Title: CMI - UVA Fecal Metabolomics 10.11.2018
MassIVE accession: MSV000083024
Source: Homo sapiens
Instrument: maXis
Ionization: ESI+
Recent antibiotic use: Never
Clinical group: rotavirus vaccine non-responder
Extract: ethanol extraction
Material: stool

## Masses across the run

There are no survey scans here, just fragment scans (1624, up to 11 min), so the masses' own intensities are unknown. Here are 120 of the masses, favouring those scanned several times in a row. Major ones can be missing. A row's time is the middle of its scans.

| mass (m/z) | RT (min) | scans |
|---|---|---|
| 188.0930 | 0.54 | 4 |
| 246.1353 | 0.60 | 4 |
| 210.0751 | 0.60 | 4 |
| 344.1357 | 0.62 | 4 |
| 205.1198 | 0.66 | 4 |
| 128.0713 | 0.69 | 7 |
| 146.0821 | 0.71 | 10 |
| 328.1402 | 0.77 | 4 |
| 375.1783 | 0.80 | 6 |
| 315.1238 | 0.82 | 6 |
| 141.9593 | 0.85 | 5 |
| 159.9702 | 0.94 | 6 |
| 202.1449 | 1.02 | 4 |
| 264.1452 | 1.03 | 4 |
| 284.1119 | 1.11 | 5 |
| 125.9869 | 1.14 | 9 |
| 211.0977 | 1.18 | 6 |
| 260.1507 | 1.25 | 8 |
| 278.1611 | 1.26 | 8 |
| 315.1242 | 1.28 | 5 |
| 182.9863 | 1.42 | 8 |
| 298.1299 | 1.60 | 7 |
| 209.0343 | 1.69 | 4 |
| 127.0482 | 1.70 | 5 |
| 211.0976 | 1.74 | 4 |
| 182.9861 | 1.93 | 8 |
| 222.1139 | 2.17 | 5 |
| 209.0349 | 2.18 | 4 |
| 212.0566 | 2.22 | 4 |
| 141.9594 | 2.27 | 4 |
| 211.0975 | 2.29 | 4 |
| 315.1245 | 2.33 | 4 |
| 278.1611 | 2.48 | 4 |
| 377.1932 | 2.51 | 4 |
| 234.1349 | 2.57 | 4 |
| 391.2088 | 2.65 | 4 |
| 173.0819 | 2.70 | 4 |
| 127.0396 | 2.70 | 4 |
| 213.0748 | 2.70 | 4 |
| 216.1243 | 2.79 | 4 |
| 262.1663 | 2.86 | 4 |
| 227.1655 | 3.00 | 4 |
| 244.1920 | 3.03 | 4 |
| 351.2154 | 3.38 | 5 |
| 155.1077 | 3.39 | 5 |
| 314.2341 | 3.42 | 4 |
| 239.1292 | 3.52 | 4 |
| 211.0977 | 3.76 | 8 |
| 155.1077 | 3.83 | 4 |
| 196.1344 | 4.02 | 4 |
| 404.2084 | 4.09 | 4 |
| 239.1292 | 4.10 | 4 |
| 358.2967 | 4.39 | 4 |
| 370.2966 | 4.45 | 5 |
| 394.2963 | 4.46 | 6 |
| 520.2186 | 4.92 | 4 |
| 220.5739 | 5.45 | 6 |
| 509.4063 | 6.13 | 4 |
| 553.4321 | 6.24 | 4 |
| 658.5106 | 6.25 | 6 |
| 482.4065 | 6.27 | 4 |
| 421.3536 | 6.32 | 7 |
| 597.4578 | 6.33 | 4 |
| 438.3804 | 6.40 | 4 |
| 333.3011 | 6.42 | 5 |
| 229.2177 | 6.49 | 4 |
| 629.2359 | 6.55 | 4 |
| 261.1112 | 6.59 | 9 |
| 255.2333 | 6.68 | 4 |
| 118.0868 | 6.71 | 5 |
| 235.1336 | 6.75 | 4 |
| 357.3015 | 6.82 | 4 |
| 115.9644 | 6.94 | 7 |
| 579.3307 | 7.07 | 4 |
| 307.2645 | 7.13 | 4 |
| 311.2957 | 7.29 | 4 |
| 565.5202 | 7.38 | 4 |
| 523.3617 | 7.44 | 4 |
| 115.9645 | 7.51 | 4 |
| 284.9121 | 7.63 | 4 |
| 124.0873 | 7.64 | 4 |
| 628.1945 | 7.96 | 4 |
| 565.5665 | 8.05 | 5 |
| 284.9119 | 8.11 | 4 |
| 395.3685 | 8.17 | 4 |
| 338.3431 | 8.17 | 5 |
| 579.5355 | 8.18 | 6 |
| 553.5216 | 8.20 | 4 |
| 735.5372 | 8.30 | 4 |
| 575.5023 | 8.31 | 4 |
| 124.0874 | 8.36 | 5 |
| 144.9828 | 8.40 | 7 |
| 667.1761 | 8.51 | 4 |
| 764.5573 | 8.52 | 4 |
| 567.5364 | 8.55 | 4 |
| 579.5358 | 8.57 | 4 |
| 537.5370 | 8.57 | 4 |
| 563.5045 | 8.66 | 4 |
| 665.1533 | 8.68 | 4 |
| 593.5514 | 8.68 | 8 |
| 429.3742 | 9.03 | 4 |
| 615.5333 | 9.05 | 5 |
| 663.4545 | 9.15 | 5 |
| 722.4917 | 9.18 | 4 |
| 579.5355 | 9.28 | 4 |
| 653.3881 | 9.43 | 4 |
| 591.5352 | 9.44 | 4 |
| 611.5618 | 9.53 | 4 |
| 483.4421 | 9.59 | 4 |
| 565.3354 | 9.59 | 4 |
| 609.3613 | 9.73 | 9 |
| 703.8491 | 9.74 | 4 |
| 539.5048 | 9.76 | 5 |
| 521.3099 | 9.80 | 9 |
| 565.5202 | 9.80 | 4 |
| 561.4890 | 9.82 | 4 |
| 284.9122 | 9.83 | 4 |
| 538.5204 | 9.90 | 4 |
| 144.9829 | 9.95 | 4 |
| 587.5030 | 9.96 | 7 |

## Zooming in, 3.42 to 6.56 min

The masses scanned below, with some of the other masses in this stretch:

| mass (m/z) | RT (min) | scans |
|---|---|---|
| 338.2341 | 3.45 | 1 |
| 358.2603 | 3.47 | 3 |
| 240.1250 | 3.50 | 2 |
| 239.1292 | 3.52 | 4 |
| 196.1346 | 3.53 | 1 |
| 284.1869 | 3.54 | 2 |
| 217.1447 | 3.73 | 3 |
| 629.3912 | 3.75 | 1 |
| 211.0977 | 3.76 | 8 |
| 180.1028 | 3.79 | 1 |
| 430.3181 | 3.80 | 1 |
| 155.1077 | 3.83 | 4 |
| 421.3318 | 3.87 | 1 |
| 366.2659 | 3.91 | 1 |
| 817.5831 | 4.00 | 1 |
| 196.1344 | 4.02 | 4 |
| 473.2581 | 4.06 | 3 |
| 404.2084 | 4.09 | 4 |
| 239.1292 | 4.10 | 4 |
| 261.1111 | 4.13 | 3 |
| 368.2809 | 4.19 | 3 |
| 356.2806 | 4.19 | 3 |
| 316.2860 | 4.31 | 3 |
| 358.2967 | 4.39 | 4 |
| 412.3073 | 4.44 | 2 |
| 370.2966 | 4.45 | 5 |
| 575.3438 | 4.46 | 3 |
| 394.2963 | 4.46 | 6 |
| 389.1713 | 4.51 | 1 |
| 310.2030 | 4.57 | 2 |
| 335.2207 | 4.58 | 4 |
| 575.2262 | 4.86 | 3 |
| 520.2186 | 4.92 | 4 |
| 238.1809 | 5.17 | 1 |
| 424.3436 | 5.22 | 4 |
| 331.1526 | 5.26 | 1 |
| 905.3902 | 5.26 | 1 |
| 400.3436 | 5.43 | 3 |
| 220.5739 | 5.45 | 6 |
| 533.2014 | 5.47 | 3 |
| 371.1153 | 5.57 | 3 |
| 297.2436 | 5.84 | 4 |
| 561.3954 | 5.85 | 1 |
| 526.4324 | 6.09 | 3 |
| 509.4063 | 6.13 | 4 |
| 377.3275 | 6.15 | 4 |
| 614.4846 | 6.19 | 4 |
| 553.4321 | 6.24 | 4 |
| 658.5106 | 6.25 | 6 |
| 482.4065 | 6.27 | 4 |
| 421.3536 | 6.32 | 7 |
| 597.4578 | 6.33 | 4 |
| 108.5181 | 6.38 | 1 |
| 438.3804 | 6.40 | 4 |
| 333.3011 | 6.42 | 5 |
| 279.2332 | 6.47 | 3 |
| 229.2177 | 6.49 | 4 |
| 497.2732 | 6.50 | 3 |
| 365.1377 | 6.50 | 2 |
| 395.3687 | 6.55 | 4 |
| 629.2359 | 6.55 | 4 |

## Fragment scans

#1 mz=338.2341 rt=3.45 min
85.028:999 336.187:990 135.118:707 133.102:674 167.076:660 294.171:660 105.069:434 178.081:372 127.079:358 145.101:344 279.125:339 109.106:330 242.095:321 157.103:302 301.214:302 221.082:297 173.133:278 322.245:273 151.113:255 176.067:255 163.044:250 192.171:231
Low-mass fragments fit 173.133 C13H17+, 151.113 C10H15O+, 145.101 C11H13+, 135.118 C10H15+, 133.102 C10H13+, 85.028 C4H5O2+.

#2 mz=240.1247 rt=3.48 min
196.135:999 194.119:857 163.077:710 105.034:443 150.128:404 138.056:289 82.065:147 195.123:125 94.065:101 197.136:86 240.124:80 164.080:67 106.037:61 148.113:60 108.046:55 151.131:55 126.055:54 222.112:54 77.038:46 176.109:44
Likely formula C12H17NO4 ([M+H]+, ion C12H18NO4+).
Peak assignments: m/z 240.124 C12H18NO4+ precursor; m/z 196.135 C11H18NO2+ (CO2 lost); m/z 194.119 C11H16NO2+ (CH2O2 lost); m/z 176.109 C11H14NO+ (CH2O2 + H2O lost); m/z 163.077 C10H11O2+ (C2H7NO2 lost); m/z 150.128 C10H16N+ (C2H2O4 lost); m/z 148.113 C10H14N+ (C2H4O4 lost); m/z 138.056 C7H8NO2+; m/z 126.055 C6H8NO2+; m/z 108.046 C6H6NO+; m/z 105.034 C7H5O+; m/z 94.065 C6H8N+; m/z 82.065 C5H8N+; m/z 77.038 C6H5+

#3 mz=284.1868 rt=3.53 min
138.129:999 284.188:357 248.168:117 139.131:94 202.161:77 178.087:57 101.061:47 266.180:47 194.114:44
Tentative composition C15H26NO4+. A better scan would help confirm this.
Peak assignments: m/z 284.188 C15H26NO4+ precursor; m/z 202.161 C14H20N+; m/z 138.129 C9H16N+; m/z 101.061 C5H9O2+

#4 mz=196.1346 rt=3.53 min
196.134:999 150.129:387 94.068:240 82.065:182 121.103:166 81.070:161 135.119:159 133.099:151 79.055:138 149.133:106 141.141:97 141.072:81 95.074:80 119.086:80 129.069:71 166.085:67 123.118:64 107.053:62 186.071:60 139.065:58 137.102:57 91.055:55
The ion is C11H18NO2+.

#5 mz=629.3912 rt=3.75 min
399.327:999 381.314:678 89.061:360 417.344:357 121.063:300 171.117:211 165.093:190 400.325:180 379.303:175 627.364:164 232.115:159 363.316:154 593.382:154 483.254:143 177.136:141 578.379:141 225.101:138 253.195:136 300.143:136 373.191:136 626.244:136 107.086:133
The ion is C33H57O11+. A better scan would help confirm this.

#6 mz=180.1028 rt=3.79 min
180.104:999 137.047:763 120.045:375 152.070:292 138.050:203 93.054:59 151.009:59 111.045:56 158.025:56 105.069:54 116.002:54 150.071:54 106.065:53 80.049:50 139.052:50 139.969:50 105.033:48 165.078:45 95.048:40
Neutral losses: C2H4 to 152.070. Candidate ion formulas, none certain: C10H14NO2+ 0.64. Top candidate: [M+H]+ of C10H13NO2. Under C10H14NO2+: peaks explained: 152.070 C8H10NO2+, 120.045 C7H6NO+, 111.045 C6H7O2+, 106.065 C7H8N+, 80.049 C5H6N+. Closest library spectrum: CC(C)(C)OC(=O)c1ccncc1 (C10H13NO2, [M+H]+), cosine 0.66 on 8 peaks; too weak to name it.

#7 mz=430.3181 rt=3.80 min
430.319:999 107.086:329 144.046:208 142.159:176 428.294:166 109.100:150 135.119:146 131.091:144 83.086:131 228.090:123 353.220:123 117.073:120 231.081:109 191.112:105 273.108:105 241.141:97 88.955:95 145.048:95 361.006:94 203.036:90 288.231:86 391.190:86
Tentative composition C23H44NO6+.

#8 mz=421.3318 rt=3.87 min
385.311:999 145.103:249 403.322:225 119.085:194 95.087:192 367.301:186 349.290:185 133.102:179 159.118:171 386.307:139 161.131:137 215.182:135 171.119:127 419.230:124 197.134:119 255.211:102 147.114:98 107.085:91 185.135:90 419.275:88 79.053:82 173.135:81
The ion is C26H45O4+. A better scan would help confirm this.
Structure candidates for C26H44O4 [M+H]+, most likely first: 0.23 Obeticholic acid, CCC1C(O)C2C3CCC(C(C)CCC(=O)O)C3(C)CCC2C2(C)CCC(O)CC12; 0.77 not listed
Peak assignments: m/z 403.322 C26H43O3+ (H2O lost); m/z 385.311 C26H41O2+ (2 H2O lost); m/z 367.301 C26H39O+ (3 H2O lost); m/z 349.290 C26H37+; m/z 215.182 C16H23+; m/z 197.134 C15H17+; m/z 159.118 C12H15+; m/z 145.103 C11H13+; m/z 133.102 C10H13+; m/z 95.087 C7H11+

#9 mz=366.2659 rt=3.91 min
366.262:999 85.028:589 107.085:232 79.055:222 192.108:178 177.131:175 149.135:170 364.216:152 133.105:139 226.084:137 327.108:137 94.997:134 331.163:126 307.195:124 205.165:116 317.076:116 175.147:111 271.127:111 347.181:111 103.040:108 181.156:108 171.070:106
Low-mass fragments fit 79.055 C6H7+.

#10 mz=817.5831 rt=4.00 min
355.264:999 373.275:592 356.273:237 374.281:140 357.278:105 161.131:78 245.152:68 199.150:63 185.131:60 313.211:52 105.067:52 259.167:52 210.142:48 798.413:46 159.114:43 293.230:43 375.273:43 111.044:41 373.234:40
Tentative composition C48H81O10+.
Peak assignments: m/z 373.275 C24H37O3+; m/z 356.273 C24H36O2+•; m/z 355.264 C24H35O2+

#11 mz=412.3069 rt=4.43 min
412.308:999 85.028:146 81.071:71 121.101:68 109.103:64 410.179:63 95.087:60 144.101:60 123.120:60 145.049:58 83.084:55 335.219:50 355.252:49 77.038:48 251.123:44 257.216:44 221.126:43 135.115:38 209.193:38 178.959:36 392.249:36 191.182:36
Tentative composition C23H42NO5+.

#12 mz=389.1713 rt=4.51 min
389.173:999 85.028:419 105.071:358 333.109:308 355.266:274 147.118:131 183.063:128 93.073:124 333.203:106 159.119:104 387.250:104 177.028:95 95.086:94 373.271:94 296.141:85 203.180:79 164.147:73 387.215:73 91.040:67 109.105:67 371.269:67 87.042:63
Tentative composition C16H31NaO7P+. This ion alone may not settle the call.

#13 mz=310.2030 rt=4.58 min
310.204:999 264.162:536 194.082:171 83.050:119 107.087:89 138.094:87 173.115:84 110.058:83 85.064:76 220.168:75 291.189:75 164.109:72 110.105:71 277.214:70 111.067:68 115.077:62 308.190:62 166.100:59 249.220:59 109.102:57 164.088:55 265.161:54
Likely formula C17H27NO4 ([M+H]+, ion C17H28NO4+).

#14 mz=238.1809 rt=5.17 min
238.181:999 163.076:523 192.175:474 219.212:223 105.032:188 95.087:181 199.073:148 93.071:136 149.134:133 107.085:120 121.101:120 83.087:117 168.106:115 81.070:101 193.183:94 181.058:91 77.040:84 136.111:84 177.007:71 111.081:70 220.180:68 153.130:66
The ion is C14H24NO2+.

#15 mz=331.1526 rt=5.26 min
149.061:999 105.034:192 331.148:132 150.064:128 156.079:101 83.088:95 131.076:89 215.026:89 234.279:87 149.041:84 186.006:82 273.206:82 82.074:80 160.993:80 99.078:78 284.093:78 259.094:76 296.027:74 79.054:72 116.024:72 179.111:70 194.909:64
Tentative composition C17H24NaO5+.
Peak assignments: m/z 259.094 C13H16NaO4+ (C4H8O lost); m/z 149.061 C9H9O2+; m/z 105.034 C7H5O+; m/z 79.054 C6H7+

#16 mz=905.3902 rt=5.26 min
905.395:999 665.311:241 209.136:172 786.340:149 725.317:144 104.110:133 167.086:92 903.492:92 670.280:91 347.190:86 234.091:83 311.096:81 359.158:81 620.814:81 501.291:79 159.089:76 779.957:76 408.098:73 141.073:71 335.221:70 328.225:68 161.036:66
Unknown.

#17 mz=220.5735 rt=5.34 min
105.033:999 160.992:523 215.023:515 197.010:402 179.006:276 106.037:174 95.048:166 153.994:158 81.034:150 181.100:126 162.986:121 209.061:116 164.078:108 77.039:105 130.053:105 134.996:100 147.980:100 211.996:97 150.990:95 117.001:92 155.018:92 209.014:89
Unknown.

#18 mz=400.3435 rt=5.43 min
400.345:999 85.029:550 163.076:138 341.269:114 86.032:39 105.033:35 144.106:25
The ion is C23H46NO4+. Class: Fatty Acyls. A better scan would help confirm this.
Peak assignments: m/z 400.345 C23H46NO4+ precursor; m/z 341.269 C20H37O4+ (C3H9N lost); m/z 163.076 C10H11O2+; m/z 85.029 C4H5O2+

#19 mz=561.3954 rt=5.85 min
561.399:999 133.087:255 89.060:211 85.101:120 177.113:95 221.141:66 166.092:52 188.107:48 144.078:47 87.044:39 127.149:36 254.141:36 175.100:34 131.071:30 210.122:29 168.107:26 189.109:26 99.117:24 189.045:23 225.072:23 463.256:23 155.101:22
Low-mass fragments fit 133.087 C6H13O3+, 127.149 C9H19+, 99.117 C7H15+, 89.060 C4H9O2+, 87.044 C4H7O2+, 85.101 C6H13+. Often a marker: 133.087 (polyethylene glycol unit), 89.060 (polyethylene glycol unit); isomers are possible.

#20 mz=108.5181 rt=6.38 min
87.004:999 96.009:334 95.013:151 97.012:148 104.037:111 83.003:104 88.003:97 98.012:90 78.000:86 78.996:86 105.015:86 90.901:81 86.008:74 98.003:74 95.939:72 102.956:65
Unknown.

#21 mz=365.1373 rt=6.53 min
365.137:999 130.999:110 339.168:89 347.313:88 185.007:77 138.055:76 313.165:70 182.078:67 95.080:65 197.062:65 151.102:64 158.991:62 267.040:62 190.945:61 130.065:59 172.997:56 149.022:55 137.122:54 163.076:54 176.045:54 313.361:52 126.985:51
Tentative composition C20H22NaO5+. A better scan would help confirm this.

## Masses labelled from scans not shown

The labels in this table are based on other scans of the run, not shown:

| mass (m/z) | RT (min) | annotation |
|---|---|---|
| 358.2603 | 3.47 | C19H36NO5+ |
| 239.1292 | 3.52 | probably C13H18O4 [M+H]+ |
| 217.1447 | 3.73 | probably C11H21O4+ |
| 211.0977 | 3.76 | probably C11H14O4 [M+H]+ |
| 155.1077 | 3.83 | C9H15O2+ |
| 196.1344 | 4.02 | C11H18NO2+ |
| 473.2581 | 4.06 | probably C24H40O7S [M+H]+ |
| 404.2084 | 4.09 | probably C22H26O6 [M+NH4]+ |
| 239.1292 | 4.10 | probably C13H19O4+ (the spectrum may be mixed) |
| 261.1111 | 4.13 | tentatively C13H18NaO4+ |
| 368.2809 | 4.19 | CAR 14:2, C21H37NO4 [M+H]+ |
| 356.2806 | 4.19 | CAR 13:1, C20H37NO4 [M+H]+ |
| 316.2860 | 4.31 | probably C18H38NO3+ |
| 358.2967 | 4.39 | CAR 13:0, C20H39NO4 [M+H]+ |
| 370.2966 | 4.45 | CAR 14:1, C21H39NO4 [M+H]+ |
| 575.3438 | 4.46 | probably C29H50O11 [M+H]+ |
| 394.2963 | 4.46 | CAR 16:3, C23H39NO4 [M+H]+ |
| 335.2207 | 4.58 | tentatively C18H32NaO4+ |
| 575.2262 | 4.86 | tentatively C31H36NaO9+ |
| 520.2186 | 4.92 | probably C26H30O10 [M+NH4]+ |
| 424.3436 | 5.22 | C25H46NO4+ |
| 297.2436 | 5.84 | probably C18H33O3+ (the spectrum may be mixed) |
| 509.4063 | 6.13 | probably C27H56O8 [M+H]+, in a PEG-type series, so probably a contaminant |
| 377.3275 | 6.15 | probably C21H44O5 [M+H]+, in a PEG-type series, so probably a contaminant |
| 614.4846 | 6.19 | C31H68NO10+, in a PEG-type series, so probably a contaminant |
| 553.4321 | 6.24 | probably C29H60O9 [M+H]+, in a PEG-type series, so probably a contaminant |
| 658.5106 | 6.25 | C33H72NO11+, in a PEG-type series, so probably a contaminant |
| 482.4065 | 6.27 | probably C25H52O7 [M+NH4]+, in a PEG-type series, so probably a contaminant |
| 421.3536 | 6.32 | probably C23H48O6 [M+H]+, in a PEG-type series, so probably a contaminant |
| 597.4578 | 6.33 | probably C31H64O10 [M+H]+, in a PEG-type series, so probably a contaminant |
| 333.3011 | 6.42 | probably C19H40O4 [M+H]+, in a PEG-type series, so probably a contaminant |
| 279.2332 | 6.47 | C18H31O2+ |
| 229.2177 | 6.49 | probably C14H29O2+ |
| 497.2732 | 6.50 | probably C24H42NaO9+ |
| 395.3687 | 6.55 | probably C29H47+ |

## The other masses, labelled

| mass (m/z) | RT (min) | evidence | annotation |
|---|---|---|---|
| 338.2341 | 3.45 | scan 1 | unlabelled |
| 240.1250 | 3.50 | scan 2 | probably C12H17NO4 [M+H]+ |
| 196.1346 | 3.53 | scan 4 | probably C11H18NO2+ |
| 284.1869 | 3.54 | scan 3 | tentatively C15H26NO4+ |
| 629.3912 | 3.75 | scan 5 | probably C33H57O11+ |
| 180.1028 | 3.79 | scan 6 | unlabelled |
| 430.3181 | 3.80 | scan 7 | tentatively C23H44NO6+ |
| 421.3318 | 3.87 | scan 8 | probably C26H45O4+ |
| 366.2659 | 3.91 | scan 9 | unlabelled |
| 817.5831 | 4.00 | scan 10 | tentatively C48H81O10+ |
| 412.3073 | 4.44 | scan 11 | tentatively C23H42NO5+ |
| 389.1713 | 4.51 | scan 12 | tentatively C16H31NaO7P+ |
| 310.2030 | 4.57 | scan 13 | probably C17H27NO4 [M+H]+ |
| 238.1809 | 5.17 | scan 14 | probably C14H24NO2+ |
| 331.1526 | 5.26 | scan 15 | tentatively C17H24NaO5+ |
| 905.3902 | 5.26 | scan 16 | unlabelled |
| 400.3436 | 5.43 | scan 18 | probably C23H46NO4+ |
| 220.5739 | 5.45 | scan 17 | unlabelled |
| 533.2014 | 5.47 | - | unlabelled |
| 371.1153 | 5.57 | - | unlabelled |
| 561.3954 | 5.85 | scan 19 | unlabelled |
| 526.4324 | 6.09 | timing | probably [M+NH4]+ of the molecule that gives 509.4063 (C27H56O8), in a PEG-type series, so probably a contaminant |
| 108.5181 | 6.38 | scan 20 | unlabelled |
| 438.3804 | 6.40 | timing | probably [M+NH4]+ of the molecule that gives 421.3536 (C23H48O6), in a PEG-type series, so probably a contaminant |
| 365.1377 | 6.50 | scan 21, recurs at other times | tentatively C20H22NaO5+ (perhaps background, or a peak's tail) |
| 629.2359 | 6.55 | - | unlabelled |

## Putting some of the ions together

- At 6.13 min, 2 masses probably come from one molecule, C27H56O8, in a PEG-type series, so probably a contaminant: 509.4063 [M+H]+ and 526.4324 [M+NH4]+.
- At 6.32 min, 2 masses probably come from one molecule, C23H48O6, in a PEG-type series, so probably a contaminant: 421.3536 [M+H]+ and 438.3804 [M+NH4]+.